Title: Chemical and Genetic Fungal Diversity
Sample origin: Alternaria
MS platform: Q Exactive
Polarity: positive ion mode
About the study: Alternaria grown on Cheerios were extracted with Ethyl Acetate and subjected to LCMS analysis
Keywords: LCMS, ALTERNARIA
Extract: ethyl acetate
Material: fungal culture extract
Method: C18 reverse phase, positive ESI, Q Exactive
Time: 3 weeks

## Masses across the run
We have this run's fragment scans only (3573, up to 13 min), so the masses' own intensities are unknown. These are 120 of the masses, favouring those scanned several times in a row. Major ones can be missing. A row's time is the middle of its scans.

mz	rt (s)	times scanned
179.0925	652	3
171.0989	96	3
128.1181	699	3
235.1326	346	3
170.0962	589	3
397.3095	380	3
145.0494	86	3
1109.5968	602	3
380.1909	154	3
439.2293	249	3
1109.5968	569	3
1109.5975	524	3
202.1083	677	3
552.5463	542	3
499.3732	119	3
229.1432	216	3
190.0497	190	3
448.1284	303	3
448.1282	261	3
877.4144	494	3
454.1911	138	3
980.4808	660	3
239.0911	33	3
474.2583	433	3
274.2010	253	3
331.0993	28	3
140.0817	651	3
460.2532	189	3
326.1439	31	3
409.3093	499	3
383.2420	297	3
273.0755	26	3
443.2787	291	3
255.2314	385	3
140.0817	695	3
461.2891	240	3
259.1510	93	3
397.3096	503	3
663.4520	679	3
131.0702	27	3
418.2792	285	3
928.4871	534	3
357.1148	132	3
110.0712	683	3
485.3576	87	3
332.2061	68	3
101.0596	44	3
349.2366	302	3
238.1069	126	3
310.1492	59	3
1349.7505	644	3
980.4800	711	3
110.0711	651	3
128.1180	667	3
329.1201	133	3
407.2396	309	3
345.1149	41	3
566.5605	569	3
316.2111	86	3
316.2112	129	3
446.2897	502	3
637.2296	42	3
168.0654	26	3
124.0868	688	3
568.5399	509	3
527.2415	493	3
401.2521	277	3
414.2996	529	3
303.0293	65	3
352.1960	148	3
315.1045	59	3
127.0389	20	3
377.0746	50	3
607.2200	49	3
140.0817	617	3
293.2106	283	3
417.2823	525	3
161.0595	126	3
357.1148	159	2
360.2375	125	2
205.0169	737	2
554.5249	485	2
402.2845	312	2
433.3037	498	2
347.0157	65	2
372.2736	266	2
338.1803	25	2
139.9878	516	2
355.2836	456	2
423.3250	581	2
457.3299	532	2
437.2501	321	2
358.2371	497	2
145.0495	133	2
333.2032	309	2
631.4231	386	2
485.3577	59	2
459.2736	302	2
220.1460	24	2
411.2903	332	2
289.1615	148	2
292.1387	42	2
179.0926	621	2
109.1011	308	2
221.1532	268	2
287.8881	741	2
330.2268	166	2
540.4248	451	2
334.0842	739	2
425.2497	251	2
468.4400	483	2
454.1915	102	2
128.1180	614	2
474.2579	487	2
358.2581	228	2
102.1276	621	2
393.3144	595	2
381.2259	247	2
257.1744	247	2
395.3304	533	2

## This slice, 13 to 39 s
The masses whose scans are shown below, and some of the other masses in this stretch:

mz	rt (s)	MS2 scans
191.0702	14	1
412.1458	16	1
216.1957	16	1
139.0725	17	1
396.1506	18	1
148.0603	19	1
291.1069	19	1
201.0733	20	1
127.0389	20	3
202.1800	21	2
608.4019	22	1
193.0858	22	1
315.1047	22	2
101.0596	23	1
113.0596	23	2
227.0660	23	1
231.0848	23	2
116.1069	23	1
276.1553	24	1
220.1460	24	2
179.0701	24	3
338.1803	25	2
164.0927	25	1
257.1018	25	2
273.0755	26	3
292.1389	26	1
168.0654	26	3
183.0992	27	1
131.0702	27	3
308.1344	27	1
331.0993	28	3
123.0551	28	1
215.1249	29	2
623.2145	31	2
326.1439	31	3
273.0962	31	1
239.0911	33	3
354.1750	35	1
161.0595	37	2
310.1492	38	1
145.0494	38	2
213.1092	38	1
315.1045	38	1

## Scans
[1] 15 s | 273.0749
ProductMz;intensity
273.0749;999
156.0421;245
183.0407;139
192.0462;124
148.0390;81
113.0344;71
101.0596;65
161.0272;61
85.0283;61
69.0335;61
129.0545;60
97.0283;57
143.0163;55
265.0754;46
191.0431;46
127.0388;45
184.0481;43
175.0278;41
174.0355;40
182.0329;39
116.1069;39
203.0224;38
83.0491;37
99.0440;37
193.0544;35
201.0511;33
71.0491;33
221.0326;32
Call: Low-mass fragments fit 129.0545 C6H9O3+, 113.0344 C4H5N2O2+, 101.0596 C5H9O2+, 85.0283 C4H5O2+, 69.0335 C4H5O+. Formula: undetermined. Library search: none.

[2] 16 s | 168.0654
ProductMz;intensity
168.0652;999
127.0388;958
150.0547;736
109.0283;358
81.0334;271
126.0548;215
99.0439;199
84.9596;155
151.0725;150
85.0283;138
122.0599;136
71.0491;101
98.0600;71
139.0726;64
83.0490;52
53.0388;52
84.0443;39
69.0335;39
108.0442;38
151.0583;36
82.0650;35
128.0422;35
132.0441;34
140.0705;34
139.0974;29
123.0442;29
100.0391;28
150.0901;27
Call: Composition C8H10NO3+; not identified further. Estimated probability 0.99.

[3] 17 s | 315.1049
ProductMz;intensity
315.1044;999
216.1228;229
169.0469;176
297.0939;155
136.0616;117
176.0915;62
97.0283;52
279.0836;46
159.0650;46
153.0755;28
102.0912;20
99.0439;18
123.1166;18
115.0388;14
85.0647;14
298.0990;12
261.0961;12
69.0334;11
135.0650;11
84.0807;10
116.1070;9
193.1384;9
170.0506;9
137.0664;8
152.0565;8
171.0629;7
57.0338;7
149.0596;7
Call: Precursor loses H2O to 297.0939, 2 H2O to 279.0836, C6H10O4 to 169.0469. Composition C12H20NaO8+; not identified further. Estimated probability 0.96.

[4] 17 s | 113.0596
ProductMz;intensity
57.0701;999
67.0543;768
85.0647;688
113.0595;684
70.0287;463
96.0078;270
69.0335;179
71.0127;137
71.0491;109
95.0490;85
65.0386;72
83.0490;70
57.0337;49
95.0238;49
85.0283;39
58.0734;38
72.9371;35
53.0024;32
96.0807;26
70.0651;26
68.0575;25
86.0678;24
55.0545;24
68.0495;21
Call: Precursor loses CO to 85.0647, C2H2O to 71.0491, C3H6 to 71.0127, CH2O2 to 67.0543. C6H9O2+; most likely C6H8O2 as [M+H]+. No structure assigned. Estimated probability 0.76.

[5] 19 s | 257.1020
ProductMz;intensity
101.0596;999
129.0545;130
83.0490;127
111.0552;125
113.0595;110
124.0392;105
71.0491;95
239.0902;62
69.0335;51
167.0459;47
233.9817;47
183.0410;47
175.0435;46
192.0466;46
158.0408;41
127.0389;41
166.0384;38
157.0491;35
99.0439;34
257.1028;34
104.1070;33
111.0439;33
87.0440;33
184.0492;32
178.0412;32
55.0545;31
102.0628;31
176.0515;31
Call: Peaks explained: 129.0545 C6H9O3+, 101.0596 C5H9O2+. Composition C12H17O6+; not identified further. Estimated probability 0.98.

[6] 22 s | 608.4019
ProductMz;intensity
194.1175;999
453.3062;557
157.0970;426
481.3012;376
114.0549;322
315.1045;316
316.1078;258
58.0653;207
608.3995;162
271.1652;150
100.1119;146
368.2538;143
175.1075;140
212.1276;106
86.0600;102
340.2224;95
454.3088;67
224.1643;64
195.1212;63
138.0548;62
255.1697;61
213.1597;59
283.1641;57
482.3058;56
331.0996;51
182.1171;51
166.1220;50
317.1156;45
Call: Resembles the [M+H]+ spectrum of 3-L-Valinedestruxin B (CCC(C)C1NC(=O)C2CCCN2C(=O)C(CC(C)C)OC(=O)CCNC(=O)C(C)N(C)C(=O)C(C(C)C)NC1=O, m/z 580.3705); the precursor differs by +C2H4. Ion C31H54N5O7+, neutral C31H53N5O7. The link is tentative.

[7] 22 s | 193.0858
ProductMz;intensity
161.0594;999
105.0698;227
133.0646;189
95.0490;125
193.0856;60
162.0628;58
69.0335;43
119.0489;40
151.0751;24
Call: Fragment formulas: 161.0594 C10H9O2+, 133.0646 C9H9O+, 105.0698 C8H9+, 95.0490 C6H7O+. Composition C11H13O3+; not identified further. Possibly formed in the source. Estimated probability 1.00.

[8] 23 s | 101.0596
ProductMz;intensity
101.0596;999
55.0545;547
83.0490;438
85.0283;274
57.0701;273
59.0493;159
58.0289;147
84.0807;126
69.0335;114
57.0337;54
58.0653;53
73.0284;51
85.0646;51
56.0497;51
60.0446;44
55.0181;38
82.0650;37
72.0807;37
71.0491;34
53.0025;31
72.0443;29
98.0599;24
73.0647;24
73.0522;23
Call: Precursor ion composition C5H9O2+; no structure assigned.

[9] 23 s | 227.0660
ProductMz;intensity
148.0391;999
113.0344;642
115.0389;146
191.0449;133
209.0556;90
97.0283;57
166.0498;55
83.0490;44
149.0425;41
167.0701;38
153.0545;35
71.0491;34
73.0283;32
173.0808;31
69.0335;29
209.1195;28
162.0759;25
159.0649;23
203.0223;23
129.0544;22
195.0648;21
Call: C9H11N2O5+; most likely C9H10N2O5 as [M+H]+. No structure assigned. Estimated probability 0.76.
Chance of each structure for C9H10N2O5 [M+H]+: 0.16 O=c1ccn(C2=CC(O)C(CO)O2)c(=O)[nH]1; 0.12 O=c1ccn(C2OC(CO)=CC2O)c(=O)[nH]1; 0.04 O=c1ccn2c(n1)OCC1OC2C(O)C1O; 0.03 O=c1ccn2c(n1)OC1C(CO)OC2C1O; 0.65 not listed

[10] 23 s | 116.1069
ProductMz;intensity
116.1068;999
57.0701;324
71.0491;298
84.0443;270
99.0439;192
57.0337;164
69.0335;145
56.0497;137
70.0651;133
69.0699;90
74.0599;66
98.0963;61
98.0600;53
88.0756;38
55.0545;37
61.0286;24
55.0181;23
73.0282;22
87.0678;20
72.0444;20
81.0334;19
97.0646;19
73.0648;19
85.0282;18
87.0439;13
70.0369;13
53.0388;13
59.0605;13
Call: Composition C6H14NO+; not identified further. Possibly formed in the source. Estimated probability 1.00.

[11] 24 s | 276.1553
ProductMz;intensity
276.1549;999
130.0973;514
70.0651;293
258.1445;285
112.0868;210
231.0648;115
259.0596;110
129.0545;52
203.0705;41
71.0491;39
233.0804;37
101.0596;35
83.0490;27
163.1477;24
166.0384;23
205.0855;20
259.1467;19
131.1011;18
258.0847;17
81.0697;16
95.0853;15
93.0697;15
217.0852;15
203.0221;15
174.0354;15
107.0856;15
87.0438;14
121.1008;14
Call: Precursor loses H2O to 258.1445, C6H10O4 to 130.0973. Best ion formula, uncertain: C11H22N3O5+. This scan alone may not settle the call. Estimated probability 0.72.

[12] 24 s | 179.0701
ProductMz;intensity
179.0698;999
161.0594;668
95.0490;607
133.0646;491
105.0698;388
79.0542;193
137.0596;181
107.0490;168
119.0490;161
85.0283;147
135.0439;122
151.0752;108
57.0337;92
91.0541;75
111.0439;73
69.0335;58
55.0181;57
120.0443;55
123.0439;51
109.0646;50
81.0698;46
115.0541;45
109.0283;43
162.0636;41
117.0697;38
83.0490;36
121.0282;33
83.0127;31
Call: Peaks explained: 161.0594 C10H9O2+, 133.0646 C9H9O+, 105.0698 C8H9+, 95.0490 C6H7O+. C10H11O3+; most likely C10H10O3 as [M+H]+. No structure assigned. Estimated probability 0.86.

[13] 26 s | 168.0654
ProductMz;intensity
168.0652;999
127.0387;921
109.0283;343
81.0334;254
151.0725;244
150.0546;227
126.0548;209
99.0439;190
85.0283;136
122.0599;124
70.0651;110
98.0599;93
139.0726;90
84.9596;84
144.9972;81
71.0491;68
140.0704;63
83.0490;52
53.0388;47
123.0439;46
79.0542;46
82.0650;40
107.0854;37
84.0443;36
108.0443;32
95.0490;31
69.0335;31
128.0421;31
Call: Assigned product ions: 127.0387 C6H7O3+, 109.0283 C6H5O2+. Composition C8H10NO3+; not identified further. Estimated probability 0.99.

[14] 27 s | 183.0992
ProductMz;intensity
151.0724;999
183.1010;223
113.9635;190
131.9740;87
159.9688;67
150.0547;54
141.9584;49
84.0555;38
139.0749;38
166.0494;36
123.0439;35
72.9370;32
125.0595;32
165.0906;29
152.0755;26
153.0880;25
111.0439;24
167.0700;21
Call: Composition C6H11N6O+; not identified further. Possibly formed in the source. Estimated probability 0.93.

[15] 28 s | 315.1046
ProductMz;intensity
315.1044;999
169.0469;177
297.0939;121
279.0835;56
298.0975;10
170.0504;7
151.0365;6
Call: Composition C12H20NaO8+; not identified further. Estimated probability 0.96.

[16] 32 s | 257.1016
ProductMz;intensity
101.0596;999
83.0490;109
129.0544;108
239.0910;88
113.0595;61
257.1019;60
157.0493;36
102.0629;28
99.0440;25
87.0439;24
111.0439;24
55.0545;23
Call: Composition C12H17O6+; not identified further. Estimated probability 0.98.

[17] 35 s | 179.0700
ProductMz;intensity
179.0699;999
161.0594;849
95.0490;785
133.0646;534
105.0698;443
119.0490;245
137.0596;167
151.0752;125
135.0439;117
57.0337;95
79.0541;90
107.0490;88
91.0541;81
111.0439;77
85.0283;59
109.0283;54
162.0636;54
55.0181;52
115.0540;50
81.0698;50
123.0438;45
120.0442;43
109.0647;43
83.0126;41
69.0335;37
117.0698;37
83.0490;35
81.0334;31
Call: Composition C10H11O3+; not identified further. Estimated probability 1.00.

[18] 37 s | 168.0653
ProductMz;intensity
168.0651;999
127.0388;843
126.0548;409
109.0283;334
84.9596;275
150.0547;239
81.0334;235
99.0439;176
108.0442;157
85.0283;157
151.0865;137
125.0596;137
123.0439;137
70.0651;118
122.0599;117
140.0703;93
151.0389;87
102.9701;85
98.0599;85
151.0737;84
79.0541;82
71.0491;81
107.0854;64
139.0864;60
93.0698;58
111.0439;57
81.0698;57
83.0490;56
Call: Composition C8H10NO3+; not identified further. Estimated probability 0.99.

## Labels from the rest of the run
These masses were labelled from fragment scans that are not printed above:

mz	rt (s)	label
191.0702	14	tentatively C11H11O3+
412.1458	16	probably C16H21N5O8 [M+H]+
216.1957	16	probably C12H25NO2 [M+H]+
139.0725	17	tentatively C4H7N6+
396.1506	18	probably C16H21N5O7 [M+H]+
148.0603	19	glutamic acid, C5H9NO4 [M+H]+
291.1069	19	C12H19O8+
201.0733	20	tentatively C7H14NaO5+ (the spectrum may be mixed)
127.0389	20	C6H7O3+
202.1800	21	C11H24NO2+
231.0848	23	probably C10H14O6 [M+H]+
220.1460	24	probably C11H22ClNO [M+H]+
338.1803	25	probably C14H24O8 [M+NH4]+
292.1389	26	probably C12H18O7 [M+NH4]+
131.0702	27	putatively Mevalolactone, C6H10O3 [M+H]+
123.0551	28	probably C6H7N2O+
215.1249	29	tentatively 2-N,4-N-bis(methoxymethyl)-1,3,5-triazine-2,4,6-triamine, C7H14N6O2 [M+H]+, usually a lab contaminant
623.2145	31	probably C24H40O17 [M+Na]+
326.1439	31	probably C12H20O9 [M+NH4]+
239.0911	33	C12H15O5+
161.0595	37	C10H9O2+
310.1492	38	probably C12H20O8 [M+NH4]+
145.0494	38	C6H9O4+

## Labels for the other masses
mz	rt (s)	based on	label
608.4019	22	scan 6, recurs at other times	probably C31H53N5O7 [M+H]+ (perhaps background, or a peak's tail)
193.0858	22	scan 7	C11H13O3+
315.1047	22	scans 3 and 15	C12H20NaO8+
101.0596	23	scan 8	C5H9O2+
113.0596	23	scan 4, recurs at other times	probably C6H8O2 [M+H]+ (perhaps background, or a peak's tail)
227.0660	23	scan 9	probably C9H10N2O5 [M+H]+
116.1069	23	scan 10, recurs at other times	C6H14NO+ (perhaps background, or a peak's tail)
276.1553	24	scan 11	tentatively C11H22N3O5+
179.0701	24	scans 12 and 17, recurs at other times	probably C10H10O3 [M+H]+ (perhaps background, or a peak's tail)
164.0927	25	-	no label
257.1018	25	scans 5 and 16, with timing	probably [M+H-H2O]+ of the molecule that gives 292.1389 (C12H18O7)
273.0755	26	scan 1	no label
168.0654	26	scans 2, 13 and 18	C8H10NO3+
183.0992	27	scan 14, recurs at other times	probably C6H11N6O+ (perhaps background, or a peak's tail)
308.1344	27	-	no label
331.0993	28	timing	probably [M+Na]+ of the molecule that gives 326.1439 (C12H20O9)
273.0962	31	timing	probably [M+H-2H2O]+ of the molecule that gives 326.1439 (C12H20O9)
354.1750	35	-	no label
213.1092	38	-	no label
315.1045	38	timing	probably [M+Na]+ of the molecule that gives 310.1492 (C12H20O8)

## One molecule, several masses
- At 26 s, 2 masses probably come from one molecule, C12H18O7: 292.1389 [M+NH4]+ and 257.1018 [M+H-H2O]+.
- At 31 s, 3 masses probably come from one molecule, C12H20O9: 326.1439 [M+NH4]+, 331.0993 [M+Na]+ and 273.0962 [M+H-2H2O]+.
- At 38 s, 2 masses probably come from one molecule, C12H20O8: 310.1492 [M+NH4]+ and 315.1045 [M+Na]+.